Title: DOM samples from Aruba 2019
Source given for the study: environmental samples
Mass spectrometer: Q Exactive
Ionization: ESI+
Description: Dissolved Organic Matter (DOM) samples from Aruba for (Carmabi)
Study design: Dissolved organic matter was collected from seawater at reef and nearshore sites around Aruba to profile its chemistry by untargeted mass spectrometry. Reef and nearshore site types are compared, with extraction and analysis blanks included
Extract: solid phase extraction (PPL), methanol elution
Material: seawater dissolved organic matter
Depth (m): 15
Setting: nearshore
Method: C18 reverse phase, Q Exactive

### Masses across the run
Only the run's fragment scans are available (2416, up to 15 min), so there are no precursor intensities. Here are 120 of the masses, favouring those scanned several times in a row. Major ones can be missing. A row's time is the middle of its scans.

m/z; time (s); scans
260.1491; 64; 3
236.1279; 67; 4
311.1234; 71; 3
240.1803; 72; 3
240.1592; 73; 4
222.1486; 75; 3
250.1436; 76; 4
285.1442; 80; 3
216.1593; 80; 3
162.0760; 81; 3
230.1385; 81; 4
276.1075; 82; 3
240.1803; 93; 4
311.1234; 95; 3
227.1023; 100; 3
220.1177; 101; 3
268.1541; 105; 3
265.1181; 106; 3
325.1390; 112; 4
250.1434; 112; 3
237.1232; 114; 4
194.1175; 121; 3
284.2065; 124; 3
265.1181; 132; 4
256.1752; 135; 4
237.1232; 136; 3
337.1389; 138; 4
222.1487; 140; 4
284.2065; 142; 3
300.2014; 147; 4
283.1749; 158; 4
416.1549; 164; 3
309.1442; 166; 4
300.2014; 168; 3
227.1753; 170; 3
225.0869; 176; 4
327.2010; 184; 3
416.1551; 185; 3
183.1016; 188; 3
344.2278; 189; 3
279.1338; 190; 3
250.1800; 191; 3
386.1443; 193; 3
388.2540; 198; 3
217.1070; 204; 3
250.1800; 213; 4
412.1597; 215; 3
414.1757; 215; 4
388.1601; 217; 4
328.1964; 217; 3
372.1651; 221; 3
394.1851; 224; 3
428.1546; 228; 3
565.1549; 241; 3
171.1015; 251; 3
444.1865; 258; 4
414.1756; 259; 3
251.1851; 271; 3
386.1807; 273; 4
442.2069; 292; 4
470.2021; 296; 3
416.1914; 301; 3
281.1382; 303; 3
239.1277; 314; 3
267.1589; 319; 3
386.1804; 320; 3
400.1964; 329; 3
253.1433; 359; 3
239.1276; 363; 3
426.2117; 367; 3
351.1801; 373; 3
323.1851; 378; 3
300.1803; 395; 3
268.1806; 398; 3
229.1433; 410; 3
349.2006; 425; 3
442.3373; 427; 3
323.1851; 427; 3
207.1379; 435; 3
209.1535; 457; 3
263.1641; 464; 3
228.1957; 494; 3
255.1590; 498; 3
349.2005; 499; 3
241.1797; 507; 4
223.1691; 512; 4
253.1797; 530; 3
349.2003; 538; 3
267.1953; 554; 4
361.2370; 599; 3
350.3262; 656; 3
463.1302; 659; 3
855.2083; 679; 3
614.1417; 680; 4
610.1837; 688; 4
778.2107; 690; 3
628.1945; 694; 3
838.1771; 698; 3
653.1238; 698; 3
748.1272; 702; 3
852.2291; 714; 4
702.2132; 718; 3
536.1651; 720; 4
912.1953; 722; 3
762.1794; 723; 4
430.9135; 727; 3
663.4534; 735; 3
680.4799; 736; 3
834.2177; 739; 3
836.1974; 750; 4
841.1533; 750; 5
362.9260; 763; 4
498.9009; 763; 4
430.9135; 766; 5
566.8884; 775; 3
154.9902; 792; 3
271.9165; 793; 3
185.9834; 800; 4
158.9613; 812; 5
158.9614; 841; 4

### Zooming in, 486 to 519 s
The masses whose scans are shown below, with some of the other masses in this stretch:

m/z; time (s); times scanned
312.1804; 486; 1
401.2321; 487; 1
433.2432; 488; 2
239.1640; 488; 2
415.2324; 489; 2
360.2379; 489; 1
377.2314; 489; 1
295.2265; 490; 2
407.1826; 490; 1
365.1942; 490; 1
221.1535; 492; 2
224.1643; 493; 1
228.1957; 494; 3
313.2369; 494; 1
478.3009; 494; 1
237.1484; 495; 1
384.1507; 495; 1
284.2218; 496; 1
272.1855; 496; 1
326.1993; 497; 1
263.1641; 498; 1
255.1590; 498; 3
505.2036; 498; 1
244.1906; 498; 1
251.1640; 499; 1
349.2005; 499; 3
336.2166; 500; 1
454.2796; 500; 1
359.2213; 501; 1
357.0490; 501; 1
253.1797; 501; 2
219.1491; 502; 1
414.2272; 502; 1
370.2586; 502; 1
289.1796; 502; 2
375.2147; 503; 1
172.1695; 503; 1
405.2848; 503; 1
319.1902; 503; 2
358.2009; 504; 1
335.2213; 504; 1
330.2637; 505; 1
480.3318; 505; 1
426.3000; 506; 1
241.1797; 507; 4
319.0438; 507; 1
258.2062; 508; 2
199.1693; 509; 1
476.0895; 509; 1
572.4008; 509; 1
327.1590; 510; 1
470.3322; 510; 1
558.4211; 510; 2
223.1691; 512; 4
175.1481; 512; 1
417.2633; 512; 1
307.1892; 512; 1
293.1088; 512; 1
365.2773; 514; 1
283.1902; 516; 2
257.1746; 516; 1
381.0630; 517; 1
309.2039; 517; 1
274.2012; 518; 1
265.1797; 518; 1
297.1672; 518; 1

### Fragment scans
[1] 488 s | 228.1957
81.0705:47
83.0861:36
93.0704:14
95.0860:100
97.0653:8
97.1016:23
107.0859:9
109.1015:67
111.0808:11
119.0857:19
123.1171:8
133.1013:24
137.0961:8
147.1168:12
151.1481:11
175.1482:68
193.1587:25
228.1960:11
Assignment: Ion formula C13H26NO2+; adduct and structure open. Confidence 1.00. Class: Fatty Acyls.
Peak formulas, by exact mass: 81.0705 C6H9+; 83.0861 C6H11+; 93.0704 C7H9+; 95.0860 C7H11+; 97.0653 C6H9O+; 97.1016 C7H13+; 107.0859 C8H11+; 109.1015 C8H13+; 111.0808 C7H11O+; 119.0857 C9H11+; 123.1171 C9H15+; 133.1013 C10H13+; 147.1168 C11H15+; 151.1481 C11H19+ (loss of C2H7NO2); 175.1482 C13H19+ (loss of 2 H2O + NH3); 193.1587 C13H21O+ (loss of H2O + NH3); 228.1960 precursor

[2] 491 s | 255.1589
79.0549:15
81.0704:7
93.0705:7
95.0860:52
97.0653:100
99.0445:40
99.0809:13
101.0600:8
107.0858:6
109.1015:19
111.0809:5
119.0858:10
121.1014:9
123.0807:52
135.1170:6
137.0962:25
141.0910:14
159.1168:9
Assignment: Ion formula C14H23O4+; adduct and structure open. Confidence 0.99.
Peak formulas, by exact mass: 79.0549 C6H7+; 81.0704 C6H9+; 93.0705 C7H9+; 95.0860 C7H11+; 97.0653 C6H9O+; 99.0445 C5H7O2+; 99.0809 C6H11O+; 101.0600 C5H9O2+; 107.0858 C8H11+; 109.1015 C8H13+; 111.0809 C7H11O+; 119.0858 C9H11+; 121.1014 C9H13+; 123.0807 C8H11O+; 135.1170 C10H15+; 137.0962 C9H13O+; 141.0910 C8H13O2+; 159.1168 C12H15+

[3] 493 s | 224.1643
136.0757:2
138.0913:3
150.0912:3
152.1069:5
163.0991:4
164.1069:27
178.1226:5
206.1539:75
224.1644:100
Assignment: Likely formula C13H21NO2 ([M+H]+, ion C13H22NO2+). Confidence 0.86.
Peak formulas, by exact mass: 152.1069 C9H14NO+ (loss of C4H8O); 164.1069 C10H14NO+ (loss of C3H8O); 178.1226 C11H16NO+ (loss of C2H6O); 206.1539 C13H20NO+ (loss of H2O); 224.1644 precursor

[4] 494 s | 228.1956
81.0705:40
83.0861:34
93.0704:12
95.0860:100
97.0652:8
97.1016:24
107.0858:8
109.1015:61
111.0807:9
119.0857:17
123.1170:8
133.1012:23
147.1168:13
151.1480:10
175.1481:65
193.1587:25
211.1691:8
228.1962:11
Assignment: Ion formula C13H26NO2+; adduct and structure open. Confidence 1.00. Class: Fatty Acyls.
Peak formulas, by exact mass: 81.0705 C6H9+; 83.0861 C6H11+; 93.0704 C7H9+; 95.0860 C7H11+; 97.0652 C6H9O+; 97.1016 C7H13+; 107.0858 C8H11+; 109.1015 C8H13+; 111.0807 C7H11O+; 119.0857 C9H11+; 123.1170 C9H15+; 133.1012 C10H13+; 147.1168 C11H15+; 151.1480 C11H19+ (loss of C2H7NO2); 175.1481 C13H19+ (loss of 2 H2O + NH3); 193.1587 C13H21O+ (loss of H2O + NH3); 211.1691 C13H23O2+ (loss of NH3); 228.1962 precursor

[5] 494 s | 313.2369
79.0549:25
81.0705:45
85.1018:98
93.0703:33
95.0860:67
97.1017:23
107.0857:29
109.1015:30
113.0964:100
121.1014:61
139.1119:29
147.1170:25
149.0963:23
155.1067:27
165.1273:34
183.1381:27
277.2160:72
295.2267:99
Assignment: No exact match. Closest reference: FA 18:2;O3 ([M+H-H2O]+ 311.2217), shifted by +2.0157 (+H2). Ion formula C18H33O4+. The formula is firmer than the structure.
Peak formulas, by exact mass: 79.0549 C6H7+; 81.0705 C6H9+; 85.1018 C6H13+; 93.0703 C7H9+; 95.0860 C7H11+; 97.1017 C7H13+; 107.0857 C8H11+; 109.1015 C8H13+; 113.0964 C7H13O+; 121.1014 C9H13+; 139.1119 C9H15O+; 147.1170 C11H15+; 149.0963 C10H13O+; 165.1273 C11H17O+; 277.2160 C18H29O2+ (loss of 2 H2O); 295.2267 C18H31O3+ (loss of H2O)

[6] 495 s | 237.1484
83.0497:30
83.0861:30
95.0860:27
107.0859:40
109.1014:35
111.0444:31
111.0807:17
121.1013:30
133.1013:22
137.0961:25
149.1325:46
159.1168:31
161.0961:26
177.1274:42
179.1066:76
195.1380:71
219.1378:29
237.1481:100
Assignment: Likely formula C14H20O3 ([M+H]+, ion C14H21O3+). Confidence 0.78.
Peak formulas, by exact mass: 83.0497 C5H7O+; 83.0861 C6H11+; 95.0860 C7H11+; 107.0859 C8H11+; 109.1014 C8H13+; 111.0444 C6H7O2+; 111.0807 C7H11O+; 121.1013 C9H13+; 133.1013 C10H13+; 137.0961 C9H13O+; 149.1325 C11H17+ (loss of C3H4O3); 159.1168 C12H15+ (loss of C2H6O3); 161.0961 C11H13O+ (loss of C3H8O2); 177.1274 C12H17O+ (loss of C2H4O2); 179.1066 C11H15O2+ (loss of C3H6O); 195.1380 C12H19O2+ (loss of C2H2O); 219.1378 C14H19O2+ (loss of H2O); 237.1481 precursor

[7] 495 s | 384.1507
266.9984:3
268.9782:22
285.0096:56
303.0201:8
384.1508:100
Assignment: Likely siloxane background ion. Confidence 0.95.

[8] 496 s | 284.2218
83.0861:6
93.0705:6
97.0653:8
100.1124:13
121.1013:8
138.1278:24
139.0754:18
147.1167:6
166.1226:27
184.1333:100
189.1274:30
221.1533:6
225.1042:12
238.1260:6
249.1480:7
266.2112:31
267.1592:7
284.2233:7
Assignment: Ion formula C16H30NO3+; adduct and structure open. Confidence 1.00. Class: Fatty Acyls.
Peak formulas, by exact mass: 83.0861 C6H11+; 93.0705 C7H9+; 97.0653 C6H9O+; 100.1124 C6H14N+; 121.1013 C9H13+; 138.1278 C9H16N+; 139.0754 C8H11O2+; 147.1167 C11H15+; 166.1226 C10H16NO+; 184.1333 C10H18NO2+; 189.1274 C13H17O+; 221.1533 C14H21O2+; 266.2112 C16H28NO2+ (loss of H2O); 284.2233 precursor

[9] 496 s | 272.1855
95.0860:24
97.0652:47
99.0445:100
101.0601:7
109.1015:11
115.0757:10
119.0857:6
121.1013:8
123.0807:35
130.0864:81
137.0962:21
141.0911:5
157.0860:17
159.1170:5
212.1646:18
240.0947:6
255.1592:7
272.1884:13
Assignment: Ion formula C14H26NO4+; adduct and structure open. Confidence 1.00.
Peak formulas, by exact mass: 95.0860 C7H11+; 97.0652 C6H9O+; 99.0445 C5H7O2+; 101.0601 C5H9O2+; 109.1015 C8H13+; 115.0757 C6H11O2+; 119.0857 C9H11+; 121.1013 C9H13+; 123.0807 C8H11O+; 137.0962 C9H13O+; 141.0911 C8H13O2+; 157.0860 C8H13O3+; 159.1170 C12H15+; 212.1646 C12H22NO2+ (loss of C2H4O2); 255.1592 C14H23O4+ (loss of NH3); 272.1884 precursor

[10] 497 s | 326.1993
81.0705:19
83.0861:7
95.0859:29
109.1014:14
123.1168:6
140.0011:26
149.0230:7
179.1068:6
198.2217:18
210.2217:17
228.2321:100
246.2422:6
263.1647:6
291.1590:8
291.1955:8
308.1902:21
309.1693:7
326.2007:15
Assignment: Likely formula C14H31NO5S ([M+H]+, ion C14H32NO5S+). Confidence 0.94.
Possible structures for C14H31NO5S [M+H]+ (probability): CCCCCCCCCCCC(O)C(N)COS(=O)(=O)O (in silico) (14%); not listed (86%)
Peak formulas, by exact mass: 81.0705 C6H9+; 83.0861 C6H11+; 95.0859 C7H11+; 109.1014 C8H13+; 123.1168 C9H15+; 140.0011 C2H6NO4S+; 179.1068 C11H15O2+; 198.2217 C13H28N+; 228.2321 C14H30NO+ (loss of H2O4S); 308.1902 C14H30NO4S+ (loss of H2O); 326.2007 precursor

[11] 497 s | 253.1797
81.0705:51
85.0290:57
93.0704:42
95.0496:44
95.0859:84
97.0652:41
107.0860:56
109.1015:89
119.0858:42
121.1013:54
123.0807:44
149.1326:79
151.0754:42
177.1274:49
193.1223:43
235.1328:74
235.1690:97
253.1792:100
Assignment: Ion formula C15H25O3+; adduct and structure open. Confidence 1.00.
Peak formulas, by exact mass: 81.0705 C6H9+; 85.0290 C4H5O2+; 93.0704 C7H9+; 95.0496 C6H7O+; 95.0859 C7H11+; 97.0652 C6H9O+; 107.0860 C8H11+; 109.1015 C8H13+; 119.0858 C9H11+; 121.1013 C9H13+; 123.0807 C8H11O+; 149.1326 C11H17+; 151.0754 C9H11O2+; 177.1274 C12H17O+ (loss of C3H8O2); 193.1223 C12H17O2+ (loss of C3H8O); 235.1690 C15H23O2+ (loss of H2O); 253.1792 precursor

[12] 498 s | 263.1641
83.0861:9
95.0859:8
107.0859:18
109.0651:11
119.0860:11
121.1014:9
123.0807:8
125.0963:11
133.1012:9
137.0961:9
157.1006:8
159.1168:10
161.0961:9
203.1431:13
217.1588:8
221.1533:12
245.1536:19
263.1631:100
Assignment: Ion formula C16H23O3+; adduct and structure open. Confidence 1.00.
Peak formulas, by exact mass: 83.0861 C6H11+; 95.0859 C7H11+; 107.0859 C8H11+; 109.0651 C7H9O+; 119.0860 C9H11+; 121.1014 C9H13+; 123.0807 C8H11O+; 125.0963 C8H13O+; 133.1012 C10H13+; 137.0961 C9H13O+; 157.1006 C12H13+; 159.1168 C12H15+; 161.0961 C11H13O+; 203.1431 C14H19O+ (loss of C2H4O2); 217.1588 C15H21O+ (loss of CH2O2); 221.1533 C14H21O2+ (loss of C2H2O); 245.1536 C16H21O2+ (loss of H2O); 263.1631 precursor

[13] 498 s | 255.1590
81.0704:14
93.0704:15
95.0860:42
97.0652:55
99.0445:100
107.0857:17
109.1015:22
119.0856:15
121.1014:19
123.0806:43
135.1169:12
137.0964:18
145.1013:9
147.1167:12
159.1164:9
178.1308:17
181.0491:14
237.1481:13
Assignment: Ion formula C14H23O4+; adduct and structure open. Confidence 0.99.
Peak formulas, by exact mass: 81.0704 C6H9+; 93.0704 C7H9+; 95.0860 C7H11+; 97.0652 C6H9O+; 99.0445 C5H7O2+; 107.0857 C8H11+; 109.1015 C8H13+; 119.0856 C9H11+; 121.1014 C9H13+; 123.0806 C8H11O+; 135.1169 C10H15+; 137.0964 C9H13O+; 145.1013 C11H13+; 147.1167 C11H15+; 159.1164 C12H15+; 237.1481 C14H21O3+ (loss of H2O)

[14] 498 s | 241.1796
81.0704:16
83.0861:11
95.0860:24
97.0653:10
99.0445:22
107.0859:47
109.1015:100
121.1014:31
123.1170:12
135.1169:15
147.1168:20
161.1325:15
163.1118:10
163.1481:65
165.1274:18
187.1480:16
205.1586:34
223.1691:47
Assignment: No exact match. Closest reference: 7-methylidene-10-oxo-4-propan-2-ylundec-5-enoic acid, C=C(C=CC(CCC(=O)O)C(C)C)CCC(C)=O ([M+H]+ 253.1798), shifted by -12.0000 (-C). Likely C14H24O3, observed as [M+H]+. The link is tentative.
Peak formulas, by exact mass: 81.0704 C6H9+; 83.0861 C6H11+; 95.0860 C7H11+; 97.0653 C6H9O+; 99.0445 C5H7O2+; 107.0859 C8H11+; 109.1015 C8H13+; 121.1014 C9H13+; 123.1170 C9H15+; 135.1169 C10H15+; 147.1168 C11H15+; 161.1325 C12H17+; 163.1118 C11H15O+; 163.1481 C12H19+ (loss of C2H6O3); 165.1274 C11H17O+ (loss of C3H8O2); 187.1480 C14H19+ (loss of 3 H2O); 205.1586 C14H21O+ (loss of 2 H2O); 223.1691 C14H23O2+ (loss of H2O)

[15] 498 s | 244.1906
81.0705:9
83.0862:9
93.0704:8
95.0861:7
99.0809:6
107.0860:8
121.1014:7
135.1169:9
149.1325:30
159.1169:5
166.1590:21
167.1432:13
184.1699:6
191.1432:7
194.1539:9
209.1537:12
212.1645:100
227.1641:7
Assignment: Likely formula C13H25NO3 ([M+H]+, ion C13H26NO3+). Confidence 0.98. Class: Fatty Acyls.
Peak formulas, by exact mass: 81.0705 C6H9+; 83.0862 C6H11+; 93.0704 C7H9+; 95.0861 C7H11+; 99.0809 C6H11O+; 107.0860 C8H11+; 121.1014 C9H13+; 135.1169 C10H15+; 149.1325 C11H17+; 159.1169 C12H15+; 166.1590 C11H20N+ (loss of C2H6O3); 167.1432 C11H19O+ (loss of C2H7NO2); 184.1699 C11H22NO+ (loss of C2H4O2); 191.1432 C13H19O+ (loss of 2 H2O + NH3); 194.1539 C12H20NO+; 209.1537 C13H21O2+ (loss of H2O + NH3); 212.1645 C12H22NO2+ (loss of CH4O); 227.1641 C13H23O3+ (loss of NH3)

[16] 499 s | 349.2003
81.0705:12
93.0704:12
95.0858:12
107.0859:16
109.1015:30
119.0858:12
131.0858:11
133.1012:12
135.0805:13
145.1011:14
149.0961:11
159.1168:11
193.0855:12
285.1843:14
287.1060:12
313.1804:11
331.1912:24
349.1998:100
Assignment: Ion formula C20H29O5+; adduct and structure open. Confidence 0.99.
Peak formulas, by exact mass: 81.0705 C6H9+; 93.0704 C7H9+; 95.0858 C7H11+; 107.0859 C8H11+; 109.1015 C8H13+; 119.0858 C9H11+; 131.0858 C10H11+; 133.1012 C10H13+; 135.0805 C9H11O+; 145.1011 C11H13+; 149.0961 C10H13O+; 159.1168 C12H15+; 193.0855 C11H13O3+; 313.1804 C20H25O3+ (loss of 2 H2O); 331.1912 C20H27O4+ (loss of H2O); 349.1998 precursor

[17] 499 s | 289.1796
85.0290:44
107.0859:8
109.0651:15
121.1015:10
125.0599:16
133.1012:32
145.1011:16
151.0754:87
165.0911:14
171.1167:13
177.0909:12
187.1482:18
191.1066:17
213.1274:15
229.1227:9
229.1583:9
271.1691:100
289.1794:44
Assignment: Ion formula C18H25O3+; adduct and structure open. Confidence 1.00.
Peak formulas, by exact mass: 85.0290 C4H5O2+; 107.0859 C8H11+; 109.0651 C7H9O+; 121.1015 C9H13+; 125.0599 C7H9O2+; 133.1012 C10H13+; 145.1011 C11H13+; 151.0754 C9H11O2+; 165.0911 C10H13O2+; 171.1167 C13H15+; 177.0909 C11H13O2+; 187.1482 C14H19+; 191.1066 C12H15O2+ (loss of C6H10O); 213.1274 C15H17O+ (loss of C3H8O2); 229.1227 C15H17O2+ (loss of C3H8O); 229.1583 C16H21O+ (loss of C2H4O2); 271.1691 C18H23O2+ (loss of H2O); 289.1794 precursor

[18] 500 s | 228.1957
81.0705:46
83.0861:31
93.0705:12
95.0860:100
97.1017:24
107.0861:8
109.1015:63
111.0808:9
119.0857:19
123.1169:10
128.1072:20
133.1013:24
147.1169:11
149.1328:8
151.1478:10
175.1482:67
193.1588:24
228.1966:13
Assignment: Ion formula C13H26NO2+; adduct and structure open. Confidence 1.00. Class: Fatty Acyls.
Peak formulas, by exact mass: 81.0705 C6H9+; 83.0861 C6H11+; 93.0705 C7H9+; 95.0860 C7H11+; 97.1017 C7H13+; 107.0861 C8H11+; 109.1015 C8H13+; 111.0808 C7H11O+; 119.0857 C9H11+; 123.1169 C9H15+; 128.1072 C7H14NO+; 133.1013 C10H13+; 147.1169 C11H15+; 149.1328 C11H17+; 151.1478 C11H19+ (loss of C2H7NO2); 175.1482 C13H19+ (loss of 2 H2O + NH3); 193.1588 C13H21O+ (loss of H2O + NH3); 228.1966 precursor

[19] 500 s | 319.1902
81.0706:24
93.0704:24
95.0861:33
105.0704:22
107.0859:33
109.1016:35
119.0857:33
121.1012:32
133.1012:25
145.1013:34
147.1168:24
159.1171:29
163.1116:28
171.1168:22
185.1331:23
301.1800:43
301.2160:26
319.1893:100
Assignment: Level 3: related to the [M+H]+ ion of terpestacin, CC1=CCC2(C)C(=O)C(=O)C(=C(C)CO)C2CCC(C)C(O)CCC(C)=CCC1, with -C6H12 (-84.0939 Da). Ion C19H27O4+, neutral C19H26O4. The scaffold is a hypothesis.
Peak formulas, by exact mass: 81.0706 C6H9+; 93.0704 C7H9+; 95.0861 C7H11+; 105.0704 C8H9+; 107.0859 C8H11+; 109.1016 C8H13+; 119.0857 C9H11+; 121.1012 C9H13+; 133.1012 C10H13+; 145.1013 C11H13+; 147.1168 C11H15+; 159.1171 C12H15+; 171.1168 C13H15+; 185.1331 C14H17+; 301.1800 C19H25O3+ (loss of H2O); 319.1893 precursor

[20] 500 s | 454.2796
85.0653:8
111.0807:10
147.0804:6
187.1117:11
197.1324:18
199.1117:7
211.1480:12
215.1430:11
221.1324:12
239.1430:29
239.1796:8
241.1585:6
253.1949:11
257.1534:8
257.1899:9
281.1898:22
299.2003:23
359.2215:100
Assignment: Likely formula C24H36O7 ([M+NH4]+, ion C24H40NO7+). Confidence 0.99.
Peak formulas, by exact mass: 85.0653 C5H9O+; 111.0807 C7H11O+; 147.0804 C10H11O+; 187.1117 C13H15O+; 197.1324 C15H17+; 199.1117 C14H15O+; 211.1480 C16H19+; 215.1430 C15H19O+; 221.1324 C17H17+; 239.1430 C17H19O+; 239.1796 C18H23+; 241.1585 C17H21O+; 257.1899 C18H25O+; 359.2215 C22H31O4+

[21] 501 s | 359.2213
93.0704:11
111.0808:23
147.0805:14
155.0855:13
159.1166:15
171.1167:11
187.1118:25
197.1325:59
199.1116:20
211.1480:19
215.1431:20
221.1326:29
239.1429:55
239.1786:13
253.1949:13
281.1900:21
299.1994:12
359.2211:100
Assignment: Ion formula C22H31O4+; adduct and structure open. Confidence 1.00.
Peak formulas, by exact mass: 93.0704 C7H9+; 111.0808 C7H11O+; 147.0805 C10H11O+; 155.0855 C12H11+; 159.1166 C12H15+; 171.1167 C13H15+; 187.1118 C13H15O+; 197.1325 C15H17+; 199.1116 C14H15O+; 211.1480 C16H19+; 215.1431 C15H19O+; 239.1429 C17H19O+; 253.1949 C19H25+; 281.1900 C20H25O+ (loss of C2H6O3); 359.2211 precursor

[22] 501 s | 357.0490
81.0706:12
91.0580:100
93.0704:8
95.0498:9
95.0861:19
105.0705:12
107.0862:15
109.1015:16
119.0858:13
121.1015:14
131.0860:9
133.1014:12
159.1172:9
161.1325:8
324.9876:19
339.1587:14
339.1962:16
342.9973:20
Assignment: Low-mass fragments fit 133.1014 C10H13+, 131.0860 C10H11+, 121.1015 C9H13+, 119.0858 C9H11+, 109.1015 C8H13+, 107.0862 C8H11+, 105.0705 C8H9+, 95.0861 C7H11+, 95.0498 C6H7O+, 93.0704 C7H9+.

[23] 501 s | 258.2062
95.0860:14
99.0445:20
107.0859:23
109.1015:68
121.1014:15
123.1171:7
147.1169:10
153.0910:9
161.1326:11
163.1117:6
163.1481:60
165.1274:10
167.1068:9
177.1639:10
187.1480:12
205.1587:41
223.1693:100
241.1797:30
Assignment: Appears at about the same time as scan 14, and together they fit one molecule, C14H24O3, as [M+H]+ there and [M+NH4]+ here. So this ion is probably C14H28NO3+.
Peak formulas, by exact mass: 95.0860 C7H11+; 99.0445 C5H7O2+; 107.0859 C8H11+; 109.1015 C8H13+; 121.1014 C9H13+; 123.1171 C9H15+; 147.1169 C11H15+; 161.1326 C12H17+; 163.1117 C11H15O+; 163.1481 C12H19+; 165.1274 C11H17O+; 177.1639 C13H21+; 187.1480 C14H19+; 205.1587 C14H21O+ (loss of 2 H2O + NH3); 223.1693 C14H23O2+ (loss of H2O + NH3); 241.1797 C14H25O3+ (loss of NH3)

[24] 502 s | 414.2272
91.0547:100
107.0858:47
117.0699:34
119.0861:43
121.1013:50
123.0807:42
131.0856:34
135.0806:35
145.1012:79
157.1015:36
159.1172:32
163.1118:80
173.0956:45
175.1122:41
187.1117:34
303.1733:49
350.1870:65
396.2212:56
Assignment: Ion formula C24H32NO5+; adduct and structure open. Confidence 0.99.
Peak formulas, by exact mass: 91.0547 C7H7+; 107.0858 C8H11+; 117.0699 C9H9+; 119.0861 C9H11+; 121.1013 C9H13+; 123.0807 C8H11O+; 131.0856 C10H11+; 135.0806 C9H11O+; 145.1012 C11H13+; 157.1015 C12H13+; 159.1172 C12H15+; 163.1118 C11H15O+; 173.0956 C12H13O+; 175.1122 C12H15O+; 187.1117 C13H15O+

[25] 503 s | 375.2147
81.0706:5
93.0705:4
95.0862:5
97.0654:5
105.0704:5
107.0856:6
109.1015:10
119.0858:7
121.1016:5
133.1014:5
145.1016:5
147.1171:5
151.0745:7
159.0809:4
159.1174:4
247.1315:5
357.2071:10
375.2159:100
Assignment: Likely formula C20H32O5 ([M+Na]+, ion C20H32NaO5+). This ion alone may not settle the call. Confidence 0.78.
Peak formulas, by exact mass: 81.0706 C6H9+; 93.0705 C7H9+; 95.0862 C7H11+; 97.0654 C6H9O+; 105.0704 C8H9+; 107.0856 C8H11+; 109.1015 C8H13+; 119.0858 C9H11+; 121.1016 C9H13+; 133.1014 C10H13+; 145.1016 C11H13+; 147.1171 C11H15+; 159.0809 C11H11O+; 159.1174 C12H15+; 247.1315 C13H20NaO3+; 375.2159 precursor

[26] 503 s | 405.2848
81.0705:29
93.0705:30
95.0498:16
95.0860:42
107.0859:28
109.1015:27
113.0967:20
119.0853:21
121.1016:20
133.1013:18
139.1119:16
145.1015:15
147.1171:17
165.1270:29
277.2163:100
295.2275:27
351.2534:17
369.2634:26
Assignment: Tentatively the lipid MG 18:1;O3 (C21H40O7, [M+H]+). Confidence 0.52.
Peak formulas, by exact mass: 81.0705 C6H9+; 93.0705 C7H9+; 95.0498 C6H7O+; 95.0860 C7H11+; 107.0859 C8H11+; 109.1015 C8H13+; 113.0967 C7H13O+; 119.0853 C9H11+; 121.1016 C9H13+; 133.1013 C10H13+; 139.1119 C9H15O+; 145.1015 C11H13+; 147.1171 C11H15+; 165.1270 C11H17O+; 277.2163 C18H29O2+; 295.2275 C18H31O3+; 351.2534 C21H35O4+ (loss of 3 H2O); 369.2634 C21H37O5+ (loss of 2 H2O)

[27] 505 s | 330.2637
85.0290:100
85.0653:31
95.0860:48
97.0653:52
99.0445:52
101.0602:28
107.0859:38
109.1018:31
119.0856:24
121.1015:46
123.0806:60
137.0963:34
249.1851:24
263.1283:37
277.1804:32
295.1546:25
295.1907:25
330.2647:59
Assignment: Best ion formula, uncertain: C18H36NO4+. Confidence 0.87.
Peak formulas, by exact mass: 85.0290 C4H5O2+; 85.0653 C5H9O+; 95.0860 C7H11+; 97.0653 C6H9O+; 99.0445 C5H7O2+; 101.0602 C5H9O2+; 107.0859 C8H11+; 109.1018 C8H13+; 119.0856 C9H11+; 121.1015 C9H13+; 123.0806 C8H11O+; 137.0963 C9H13O+; 249.1851 C16H25O2+; 330.2647 precursor

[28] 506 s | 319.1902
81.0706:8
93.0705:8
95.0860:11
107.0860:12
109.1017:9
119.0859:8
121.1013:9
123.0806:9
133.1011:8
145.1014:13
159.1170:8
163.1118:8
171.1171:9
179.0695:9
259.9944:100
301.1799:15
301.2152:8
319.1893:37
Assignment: Ion formula C19H27O4+; adduct and structure open.

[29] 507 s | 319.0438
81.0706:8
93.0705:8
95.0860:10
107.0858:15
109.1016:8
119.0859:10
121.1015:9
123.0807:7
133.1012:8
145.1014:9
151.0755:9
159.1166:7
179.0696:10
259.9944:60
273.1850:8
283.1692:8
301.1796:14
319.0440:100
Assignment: Candidate ion formulas, none certain: C15H16BrN2O+ 0.89. Top candidate: [M+H]+ of C15H15BrN2O. Assuming C15H16BrN2O+: assigned product ions: 159.1166 C12H15+, 145.1014 C11H13+, 133.1012 C10H13+, 123.0807 C8H11O+, 121.1015 C9H13+, 119.0859 C9H11+, 109.1016 C8H13+, 107.0858 C8H11+, 95.0860 C7H11+, 93.0705 C7H9+, 81.0706 C6H9+.

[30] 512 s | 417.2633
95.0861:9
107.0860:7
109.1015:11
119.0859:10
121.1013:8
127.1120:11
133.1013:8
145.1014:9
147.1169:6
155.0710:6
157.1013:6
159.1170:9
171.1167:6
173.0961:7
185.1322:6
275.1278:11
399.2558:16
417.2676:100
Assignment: Low-mass fragments fit 171.1167 C13H15+, 159.1170 C12H15+, 157.1013 C12H13+, 155.0710 C8H11O3+, 147.1169 C11H15+, 145.1014 C11H13+, 133.1013 C10H13+, 127.1120 C8H15O+, 121.1013 C9H13+, 119.0859 C9H11+, 109.1015 C8H13+, 107.0860 C8H11+, 95.0861 C7H11+.

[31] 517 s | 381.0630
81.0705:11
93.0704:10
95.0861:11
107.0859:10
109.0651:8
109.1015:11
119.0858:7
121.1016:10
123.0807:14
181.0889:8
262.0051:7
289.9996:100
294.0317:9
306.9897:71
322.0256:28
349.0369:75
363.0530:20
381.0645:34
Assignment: Neutral losses: H2O to 363.0530, CH4O to 349.0369, C3H9NO2 to 289.9996. Low-mass fragments fit 123.0807 C8H11O+, 121.1016 C9H13+, 119.0858 C9H11+, 109.1015 C8H13+, 109.0651 C7H9O+, 107.0859 C8H11+, 95.0861 C7H11+, 93.0704 C7H9+, 81.0705 C6H9+.

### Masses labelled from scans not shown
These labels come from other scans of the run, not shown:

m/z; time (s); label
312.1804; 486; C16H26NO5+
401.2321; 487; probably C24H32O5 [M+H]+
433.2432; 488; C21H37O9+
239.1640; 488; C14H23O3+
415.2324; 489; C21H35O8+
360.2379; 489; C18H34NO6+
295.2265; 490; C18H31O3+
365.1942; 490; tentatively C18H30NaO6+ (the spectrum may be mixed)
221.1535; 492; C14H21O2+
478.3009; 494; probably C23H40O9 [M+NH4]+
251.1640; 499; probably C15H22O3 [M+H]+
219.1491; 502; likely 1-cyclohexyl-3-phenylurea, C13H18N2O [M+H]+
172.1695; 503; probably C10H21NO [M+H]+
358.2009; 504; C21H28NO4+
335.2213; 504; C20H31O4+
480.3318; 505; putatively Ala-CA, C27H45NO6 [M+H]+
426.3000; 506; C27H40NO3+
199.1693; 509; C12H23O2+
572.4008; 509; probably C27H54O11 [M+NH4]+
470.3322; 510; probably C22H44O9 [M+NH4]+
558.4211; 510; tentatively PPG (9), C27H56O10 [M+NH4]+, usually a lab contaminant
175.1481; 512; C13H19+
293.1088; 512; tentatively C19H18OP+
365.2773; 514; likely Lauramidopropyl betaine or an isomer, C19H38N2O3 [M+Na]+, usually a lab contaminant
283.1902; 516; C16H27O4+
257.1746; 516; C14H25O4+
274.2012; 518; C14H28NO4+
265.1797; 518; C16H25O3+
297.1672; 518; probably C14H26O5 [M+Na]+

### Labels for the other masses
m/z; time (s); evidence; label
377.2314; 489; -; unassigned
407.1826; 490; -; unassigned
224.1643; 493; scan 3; probably C13H21NO2 [M+H]+
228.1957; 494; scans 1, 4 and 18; C13H26NO2+
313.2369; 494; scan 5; C18H33O4+
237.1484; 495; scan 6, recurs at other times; probably C14H20O3 [M+H]+ (perhaps background, or a peak's tail)
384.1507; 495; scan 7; probably a siloxane background ion
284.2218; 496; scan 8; C16H30NO3+
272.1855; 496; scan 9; C14H26NO4+
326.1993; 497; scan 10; probably C14H31NO5S [M+H]+
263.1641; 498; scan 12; C16H23O3+
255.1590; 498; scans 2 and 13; C14H23O4+
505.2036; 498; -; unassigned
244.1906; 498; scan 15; probably C13H25NO3 [M+H]+
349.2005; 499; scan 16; C20H29O5+
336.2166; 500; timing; probably [M+NH4]+ of the molecule that gives 319.1902 (C19H26O4)
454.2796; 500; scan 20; probably C24H36O7 [M+NH4]+
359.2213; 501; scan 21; C22H31O4+
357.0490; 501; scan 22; unassigned
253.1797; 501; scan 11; C15H25O3+
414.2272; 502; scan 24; C24H32NO5+
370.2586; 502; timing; probably [M+NH4]+ of the molecule that gives 375.2147 (C20H32O5)
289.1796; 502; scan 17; C18H25O3+
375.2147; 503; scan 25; probably C20H32O5 [M+Na]+
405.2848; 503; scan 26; tentatively MG 18:1;O3, C21H40O7 [M+H]+
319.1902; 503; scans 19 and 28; probably C19H26O4 [M+H]+
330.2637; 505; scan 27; tentatively C18H36NO4+
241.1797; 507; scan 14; probably C14H24O3 [M+H]+
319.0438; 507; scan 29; unassigned
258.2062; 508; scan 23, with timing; probably [M+NH4]+ of the molecule that gives 241.1797 (C14H24O3)
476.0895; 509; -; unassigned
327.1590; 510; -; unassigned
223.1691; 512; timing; probably [M+H-H2O]+ of the molecule that gives 241.1797 (C14H24O3)
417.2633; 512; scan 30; unassigned
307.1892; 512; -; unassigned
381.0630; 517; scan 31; unassigned
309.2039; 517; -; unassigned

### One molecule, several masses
- At 503 s, 2 masses probably come from one molecule, C20H32O5: 375.2147 [M+Na]+ and 370.2586 [M+NH4]+.
- At 503 s, 2 masses probably come from one molecule, C19H26O4: 319.1902 [M+H]+ and 336.2166 [M+NH4]+.
- At 507 s, 3 masses probably come from one molecule, C14H24O3: 241.1797 [M+H]+, 258.2062 [M+NH4]+ and 223.1691 [M+H-H2O]+.